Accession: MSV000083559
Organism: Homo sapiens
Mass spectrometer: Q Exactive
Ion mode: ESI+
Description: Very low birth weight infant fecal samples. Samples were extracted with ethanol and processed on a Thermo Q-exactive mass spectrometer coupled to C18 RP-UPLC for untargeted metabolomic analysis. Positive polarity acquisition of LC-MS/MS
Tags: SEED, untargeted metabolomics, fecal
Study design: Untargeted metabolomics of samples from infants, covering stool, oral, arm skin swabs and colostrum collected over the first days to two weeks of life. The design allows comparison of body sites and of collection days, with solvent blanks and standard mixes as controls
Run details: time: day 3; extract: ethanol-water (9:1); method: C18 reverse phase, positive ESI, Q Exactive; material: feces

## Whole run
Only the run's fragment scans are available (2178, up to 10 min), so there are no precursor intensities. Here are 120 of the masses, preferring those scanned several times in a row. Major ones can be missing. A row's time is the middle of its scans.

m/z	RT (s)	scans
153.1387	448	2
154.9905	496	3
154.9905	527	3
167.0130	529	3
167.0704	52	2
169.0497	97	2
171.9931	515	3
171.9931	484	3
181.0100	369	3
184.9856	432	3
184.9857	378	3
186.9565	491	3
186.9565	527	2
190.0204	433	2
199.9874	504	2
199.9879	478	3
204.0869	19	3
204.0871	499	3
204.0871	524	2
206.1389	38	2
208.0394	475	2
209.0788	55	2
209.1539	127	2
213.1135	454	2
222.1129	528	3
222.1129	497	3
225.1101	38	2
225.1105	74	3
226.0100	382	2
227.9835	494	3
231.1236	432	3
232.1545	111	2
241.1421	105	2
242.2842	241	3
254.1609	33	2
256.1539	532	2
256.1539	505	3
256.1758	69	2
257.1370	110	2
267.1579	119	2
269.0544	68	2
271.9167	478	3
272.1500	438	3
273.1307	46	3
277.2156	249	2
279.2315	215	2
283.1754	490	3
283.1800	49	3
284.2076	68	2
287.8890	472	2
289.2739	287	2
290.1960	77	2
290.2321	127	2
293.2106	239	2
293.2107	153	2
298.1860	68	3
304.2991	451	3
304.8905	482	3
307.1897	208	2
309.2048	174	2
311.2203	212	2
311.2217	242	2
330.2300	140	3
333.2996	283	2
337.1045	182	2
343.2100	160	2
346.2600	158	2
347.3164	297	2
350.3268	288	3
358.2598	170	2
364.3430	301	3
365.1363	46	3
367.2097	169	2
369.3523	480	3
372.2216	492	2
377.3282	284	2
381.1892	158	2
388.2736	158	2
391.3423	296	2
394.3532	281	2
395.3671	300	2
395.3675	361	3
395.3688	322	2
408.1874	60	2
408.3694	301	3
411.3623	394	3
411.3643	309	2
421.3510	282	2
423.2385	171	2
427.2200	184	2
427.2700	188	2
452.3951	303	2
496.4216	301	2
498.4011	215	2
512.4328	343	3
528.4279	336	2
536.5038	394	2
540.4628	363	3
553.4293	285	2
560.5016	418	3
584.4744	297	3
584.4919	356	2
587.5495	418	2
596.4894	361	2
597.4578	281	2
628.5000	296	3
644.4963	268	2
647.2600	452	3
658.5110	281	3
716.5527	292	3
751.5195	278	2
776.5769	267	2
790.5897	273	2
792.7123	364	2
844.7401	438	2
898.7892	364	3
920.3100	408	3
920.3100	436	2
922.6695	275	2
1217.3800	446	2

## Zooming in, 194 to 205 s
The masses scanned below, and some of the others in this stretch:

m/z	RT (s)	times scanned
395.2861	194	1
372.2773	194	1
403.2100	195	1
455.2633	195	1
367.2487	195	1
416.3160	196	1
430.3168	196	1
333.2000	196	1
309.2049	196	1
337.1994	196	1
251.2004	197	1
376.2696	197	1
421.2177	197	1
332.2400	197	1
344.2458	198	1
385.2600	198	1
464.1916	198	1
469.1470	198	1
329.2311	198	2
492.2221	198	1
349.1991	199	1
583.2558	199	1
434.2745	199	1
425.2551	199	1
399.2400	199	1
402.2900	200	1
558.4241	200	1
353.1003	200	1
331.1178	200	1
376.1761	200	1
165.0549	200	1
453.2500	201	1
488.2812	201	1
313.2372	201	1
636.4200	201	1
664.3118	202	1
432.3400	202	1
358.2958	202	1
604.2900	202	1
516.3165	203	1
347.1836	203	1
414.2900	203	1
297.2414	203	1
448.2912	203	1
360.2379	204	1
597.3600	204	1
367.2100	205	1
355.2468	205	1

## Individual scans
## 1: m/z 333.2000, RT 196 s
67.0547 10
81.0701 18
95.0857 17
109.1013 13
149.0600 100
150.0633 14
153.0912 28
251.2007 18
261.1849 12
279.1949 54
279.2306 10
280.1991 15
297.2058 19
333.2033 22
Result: Fragments with one fitting formula: 109.1013 C8H13+, 95.0857 C7H11+, 81.0701 C6H9+, 67.0547 C5H7+.

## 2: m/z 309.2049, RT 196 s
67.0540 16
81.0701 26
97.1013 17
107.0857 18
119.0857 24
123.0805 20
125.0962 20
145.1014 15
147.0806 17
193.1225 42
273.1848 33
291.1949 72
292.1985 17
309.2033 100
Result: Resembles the [M+H-H2O]+ spectrum of FA 18:3;O2 (m/z 293.2111); the precursor differs by +O. That gives C18H29O4+. Treat the relationship as a lead only.

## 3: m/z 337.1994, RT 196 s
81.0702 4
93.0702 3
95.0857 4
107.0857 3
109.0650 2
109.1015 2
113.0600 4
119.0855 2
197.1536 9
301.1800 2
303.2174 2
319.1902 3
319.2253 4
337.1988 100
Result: Precursor loses H2O to 319.1902, 2 H2O to 301.1800. Fragments with one fitting formula: 119.0855 C9H11+, 107.0857 C8H11+, 95.0857 C7H11+, 93.0702 C7H9+, 81.0702 C6H9+. Candidate ion formulas, none certain: C19H29O5+, score 0.79.

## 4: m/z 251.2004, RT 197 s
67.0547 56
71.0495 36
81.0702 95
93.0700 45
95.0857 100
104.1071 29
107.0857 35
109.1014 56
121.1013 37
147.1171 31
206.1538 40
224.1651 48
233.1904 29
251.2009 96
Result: The ion is C16H27O2+. (p = 1.00)

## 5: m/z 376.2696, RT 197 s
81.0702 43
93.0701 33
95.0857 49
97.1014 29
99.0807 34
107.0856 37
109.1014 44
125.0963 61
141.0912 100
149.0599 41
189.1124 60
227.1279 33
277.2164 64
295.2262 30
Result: The ion is C19H38NO6+. Another ion of the same compound would help confirm this. (p = 0.94)

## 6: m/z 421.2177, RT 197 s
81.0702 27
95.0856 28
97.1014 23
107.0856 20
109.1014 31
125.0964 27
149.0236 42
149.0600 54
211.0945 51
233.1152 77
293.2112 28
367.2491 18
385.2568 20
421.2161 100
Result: Fragments with one fitting formula: 109.1014 C8H13+, 107.0856 C8H11+, 97.1014 C7H13+, 95.0856 C7H11+, 81.0702 C6H9+.

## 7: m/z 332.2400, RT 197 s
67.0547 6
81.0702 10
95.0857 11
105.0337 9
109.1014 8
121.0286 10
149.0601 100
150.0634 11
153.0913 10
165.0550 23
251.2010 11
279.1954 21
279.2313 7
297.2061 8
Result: Fragments with one fitting formula: 109.1014 C8H13+, 95.0857 C7H11+, 81.0702 C6H9+, 67.0547 C5H7+.

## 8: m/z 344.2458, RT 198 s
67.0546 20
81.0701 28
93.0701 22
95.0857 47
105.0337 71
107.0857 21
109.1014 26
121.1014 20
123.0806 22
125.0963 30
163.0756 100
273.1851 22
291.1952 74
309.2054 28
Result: Fragments: 291.1952 C18H27O3+, 163.0756 C10H11O2+, 105.0337 C7H5O+. Likely formula C18H30O5 ([M+NH4]+, ion C18H34NO5+). (p = 0.76)

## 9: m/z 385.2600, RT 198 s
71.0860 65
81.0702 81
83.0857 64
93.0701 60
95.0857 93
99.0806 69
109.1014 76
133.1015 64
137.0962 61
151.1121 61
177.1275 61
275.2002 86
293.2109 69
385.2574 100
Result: Fragments: 275.2002 C18H27O2+, 95.0857 C7H11+. The ion is C21H37O6+. (p = 0.99)

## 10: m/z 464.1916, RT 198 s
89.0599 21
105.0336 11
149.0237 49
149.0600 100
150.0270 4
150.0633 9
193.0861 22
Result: Assigned ions: 193.0861 C11H13O3+, 149.0600 C9H9O2+, 149.0237 C8H5O3+, 89.0599 C4H9O2+. Likely formula C23H26O9 ([M+NH4]+, ion C23H30NO9+). (p = 0.99). Likely class: Benzene and substituted derivatives.
Structure candidates for C23H26O9 [M+NH4]+, most likely first:
- O=C(OCCOCCOC(=O)c1ccccc1C(=O)OCCOCCO)c1ccccc1 (in silico): 0.23
- other: 0.77

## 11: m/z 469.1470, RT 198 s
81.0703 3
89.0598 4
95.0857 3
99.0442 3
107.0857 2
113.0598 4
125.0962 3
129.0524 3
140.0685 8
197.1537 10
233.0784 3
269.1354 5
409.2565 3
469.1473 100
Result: Appears at about the same time as scan 10, and together they fit one molecule, C23H26O9, as [M+NH4]+ there and [M+Na]+ here. The ion is then C23H26NaO9+.

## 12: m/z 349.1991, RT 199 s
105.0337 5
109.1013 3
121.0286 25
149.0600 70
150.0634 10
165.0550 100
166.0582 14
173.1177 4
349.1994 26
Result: Elutes with scan 8, and the two masses fit one molecule, C18H30O5, as [M+NH4]+ there and [M+Na]+ here. From this scan alone: Ion formula probably C20H29O5+. This scan alone may not settle the call. (p = 0.70)

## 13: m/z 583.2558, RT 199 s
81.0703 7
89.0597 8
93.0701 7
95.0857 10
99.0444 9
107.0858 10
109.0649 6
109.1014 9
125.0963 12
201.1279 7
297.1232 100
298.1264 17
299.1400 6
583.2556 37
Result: Ion formula probably C33H35N4O6+. (p = 0.81)

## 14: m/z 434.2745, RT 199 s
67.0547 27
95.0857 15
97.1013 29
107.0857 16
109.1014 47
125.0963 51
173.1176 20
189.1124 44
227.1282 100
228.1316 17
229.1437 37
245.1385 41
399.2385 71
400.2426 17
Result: Precursor loses H2O + NH3 to 399.2385. Peaks explained: 399.2385 C21H35O7+, 227.1282 C12H19O4+. Likely formula C21H36O8 ([M+NH4]+, ion C21H40NO8+). (p = 0.98)

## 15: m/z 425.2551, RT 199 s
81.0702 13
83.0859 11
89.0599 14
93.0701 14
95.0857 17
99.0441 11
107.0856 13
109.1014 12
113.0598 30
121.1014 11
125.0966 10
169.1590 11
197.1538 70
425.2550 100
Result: Fragments: 197.1538 C12H21O2+, 113.0598 C6H9O2+, 95.0857 C7H11+, 93.0701 C7H9+, 89.0599 C4H9O2+, 81.0702 C6H9+. Likely formula C23H36O7 ([M+H]+, ion C23H37O7+). (p = 0.76)

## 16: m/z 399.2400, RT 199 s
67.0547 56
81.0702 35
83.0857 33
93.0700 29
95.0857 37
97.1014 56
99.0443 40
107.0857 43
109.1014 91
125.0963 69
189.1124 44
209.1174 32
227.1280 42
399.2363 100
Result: Elutes with scan 14, and together they fit one molecule, C21H36O8, as [M+NH4]+ there and [M+H-H2O]+ here. That would make the ion C21H35O7+.

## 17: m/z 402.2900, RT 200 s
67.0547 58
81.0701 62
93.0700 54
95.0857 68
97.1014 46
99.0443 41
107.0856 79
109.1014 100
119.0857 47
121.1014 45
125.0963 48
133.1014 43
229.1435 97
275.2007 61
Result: Fragments with one fitting formula: 109.1014 C8H13+, 107.0856 C8H11+, 95.0857 C7H11+, 81.0701 C6H9+, 67.0547 C5H7+.

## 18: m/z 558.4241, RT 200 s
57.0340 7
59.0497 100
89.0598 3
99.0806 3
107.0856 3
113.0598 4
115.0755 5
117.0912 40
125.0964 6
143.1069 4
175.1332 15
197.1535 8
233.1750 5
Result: C27H56O10, seen as [M+NH4]+; assigned to PPG (9), CC(O)COC(C)COC(C)COC(C)COC(C)COC(C)COC(C)COC(C)COC(C)CO. (p = 0.91). Likely class: Organooxygen compounds.
Structure candidates for C27H56O10 [M+NH4]+, most likely first:
- PPG (9), CC(O)COC(C)COC(C)COC(C)COC(C)COC(C)COC(C)COC(C)COC(C)CO: 0.91
- other: 0.09

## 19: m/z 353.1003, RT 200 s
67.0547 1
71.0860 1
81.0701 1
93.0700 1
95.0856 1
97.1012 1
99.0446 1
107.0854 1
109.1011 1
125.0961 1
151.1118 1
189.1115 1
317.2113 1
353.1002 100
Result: Assigned ions: 97.1012 C7H13+, 95.0856 C7H11+, 93.0700 C7H9+, 81.0701 C6H9+. Likely formula C18H18O6 ([M+Na]+, ion C18H18NaO6+). (p = 0.75)

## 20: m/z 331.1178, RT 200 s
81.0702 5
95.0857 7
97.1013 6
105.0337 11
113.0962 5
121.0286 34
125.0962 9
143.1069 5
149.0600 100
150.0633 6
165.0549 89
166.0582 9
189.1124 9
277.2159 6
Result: Appears at about the same time as scan 19, and the two masses fit one molecule, C18H18O6, as [M+Na]+ there and [M+H]+ here. That would make the ion C18H19O6+.
Structure candidates for C18H18O6 [M+H]+, most likely first:
- O=C(OCCOCCOC(=O)c1ccc(O)cc1)c1ccccc1 (in silico): 0.15
- O=C(OCCOCCOC(=O)c1ccccc1O)c1ccccc1 (in silico): 0.03
- other: 0.82

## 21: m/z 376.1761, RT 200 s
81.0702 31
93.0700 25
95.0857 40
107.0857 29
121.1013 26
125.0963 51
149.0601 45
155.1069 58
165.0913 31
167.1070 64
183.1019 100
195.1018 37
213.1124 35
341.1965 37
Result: Ion formula probably C20H26NO6+. This scan alone may not settle the call. (p = 0.80)

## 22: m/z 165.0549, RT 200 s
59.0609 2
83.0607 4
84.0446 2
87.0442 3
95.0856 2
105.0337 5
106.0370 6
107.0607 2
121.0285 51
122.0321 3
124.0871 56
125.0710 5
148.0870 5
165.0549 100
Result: Ion formula probably C9H9O3+.

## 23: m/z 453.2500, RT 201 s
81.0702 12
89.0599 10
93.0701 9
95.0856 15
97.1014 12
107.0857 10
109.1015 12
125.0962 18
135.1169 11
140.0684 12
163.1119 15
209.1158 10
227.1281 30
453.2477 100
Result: Ion formula probably C24H37O8+. Another ion of the same compound would help confirm this. (p = 0.85)

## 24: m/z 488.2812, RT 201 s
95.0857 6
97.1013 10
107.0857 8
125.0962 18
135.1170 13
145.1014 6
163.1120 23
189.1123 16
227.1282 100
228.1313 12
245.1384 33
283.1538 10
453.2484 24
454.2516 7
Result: Ion formula probably C26H43NNaO4S+. Another ion of the same compound would help confirm this. (p = 0.61)

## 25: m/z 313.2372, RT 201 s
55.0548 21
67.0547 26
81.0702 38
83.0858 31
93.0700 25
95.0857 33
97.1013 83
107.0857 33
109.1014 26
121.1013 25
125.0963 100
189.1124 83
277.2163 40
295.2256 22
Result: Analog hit: FA 18:2;O | [M+H]+ | delta +15.9949 | +O. So [M+H]+ of C18H32O4. The scaffold is a hypothesis.

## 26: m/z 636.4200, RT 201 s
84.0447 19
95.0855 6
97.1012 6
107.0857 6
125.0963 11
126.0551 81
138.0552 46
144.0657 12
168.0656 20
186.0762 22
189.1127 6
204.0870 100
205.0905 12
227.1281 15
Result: Fragments with one fitting formula: 144.0657 C6H10NO3+, 107.0857 C8H11+, 97.1012 C7H13+, 95.0855 C7H11+, 84.0447 C4H6NO+. Often a marker: 84.0447 (glutamate or glutamine fragment); isomers are possible. Candidate ion formulas, none certain: C32H59N3NaO8+, score 0.19.

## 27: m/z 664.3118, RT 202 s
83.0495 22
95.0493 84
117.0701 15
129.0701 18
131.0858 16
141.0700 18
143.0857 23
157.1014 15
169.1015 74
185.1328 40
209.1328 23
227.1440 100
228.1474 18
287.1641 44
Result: Ion formula probably C37H46NO10+. This scan alone may not settle the call. (p = 0.64)

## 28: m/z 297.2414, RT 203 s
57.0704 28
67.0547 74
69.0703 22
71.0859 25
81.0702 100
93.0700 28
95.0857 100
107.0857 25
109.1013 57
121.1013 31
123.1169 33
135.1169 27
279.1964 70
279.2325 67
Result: Assigned ions: 95.0857 C7H11+, 81.0702 C6H9+. Likely formula C18H32O3 ([M+H]+, ion C18H33O3+). (p = 0.76)

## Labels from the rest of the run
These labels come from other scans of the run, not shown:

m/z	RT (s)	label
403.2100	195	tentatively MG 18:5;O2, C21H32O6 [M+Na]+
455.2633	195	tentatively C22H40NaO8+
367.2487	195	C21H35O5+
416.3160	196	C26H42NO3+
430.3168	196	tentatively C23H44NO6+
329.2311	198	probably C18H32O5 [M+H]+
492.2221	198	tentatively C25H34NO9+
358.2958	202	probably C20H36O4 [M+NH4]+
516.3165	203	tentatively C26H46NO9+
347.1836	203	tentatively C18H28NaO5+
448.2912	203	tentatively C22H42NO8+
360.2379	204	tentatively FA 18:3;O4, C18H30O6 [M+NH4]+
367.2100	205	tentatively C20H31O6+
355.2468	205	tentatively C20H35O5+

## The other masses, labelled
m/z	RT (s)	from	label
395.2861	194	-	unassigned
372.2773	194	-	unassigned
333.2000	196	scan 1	unassigned
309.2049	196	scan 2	C18H29O4+
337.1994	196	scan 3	unassigned
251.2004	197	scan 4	C16H27O2+
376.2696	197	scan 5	probably C19H38NO6+
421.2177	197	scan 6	unassigned
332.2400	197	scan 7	unassigned
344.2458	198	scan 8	probably C18H30O5 [M+NH4]+
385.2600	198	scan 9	C21H37O6+
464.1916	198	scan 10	probably C23H26O9 [M+NH4]+
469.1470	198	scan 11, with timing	probably [M+Na]+ of the molecule that gives 464.1916 (C23H26O9)
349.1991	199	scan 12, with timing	tentatively C20H29O5+, though it may just be [M+Na]+ of the molecule that gives 344.2458 (C18H30O5)
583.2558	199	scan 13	tentatively C33H35N4O6+
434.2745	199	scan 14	probably C21H36O8 [M+NH4]+
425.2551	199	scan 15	probably C23H36O7 [M+H]+
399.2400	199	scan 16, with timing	probably [M+H-H2O]+ of the molecule that gives 434.2745 (C21H36O8)
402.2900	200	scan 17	unassigned
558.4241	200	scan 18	PPG (9), C27H56O10 [M+NH4]+, usually a lab contaminant
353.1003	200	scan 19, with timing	probably [M+Na]+ of the molecule that gives 331.1178 (C18H18O6)
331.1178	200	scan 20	probably C18H18O6 [M+H]+
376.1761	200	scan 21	tentatively C20H26NO6+
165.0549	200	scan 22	tentatively C9H9O3+
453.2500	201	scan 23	tentatively C24H37O8+
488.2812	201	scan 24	tentatively C26H43NNaO4S+
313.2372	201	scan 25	probably C18H32O4 [M+H]+
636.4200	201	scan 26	unassigned
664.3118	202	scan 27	tentatively C37H46NO10+
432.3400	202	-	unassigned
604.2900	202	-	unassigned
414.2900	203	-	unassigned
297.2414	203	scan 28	probably C18H32O3 [M+H]+
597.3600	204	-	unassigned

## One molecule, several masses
- At 198 s, 2 masses probably come from one molecule, C23H26O9: 464.1916 [M+NH4]+ and 469.1470 [M+Na]+.
- At 199 s, 2 masses probably come from one molecule, C21H36O8: 434.2745 [M+NH4]+ and 399.2400 [M+H-H2O]+.
- At 200 s, 2 masses probably come from one molecule, C18H18O6: 331.1178 [M+H]+ and 353.1003 [M+Na]+.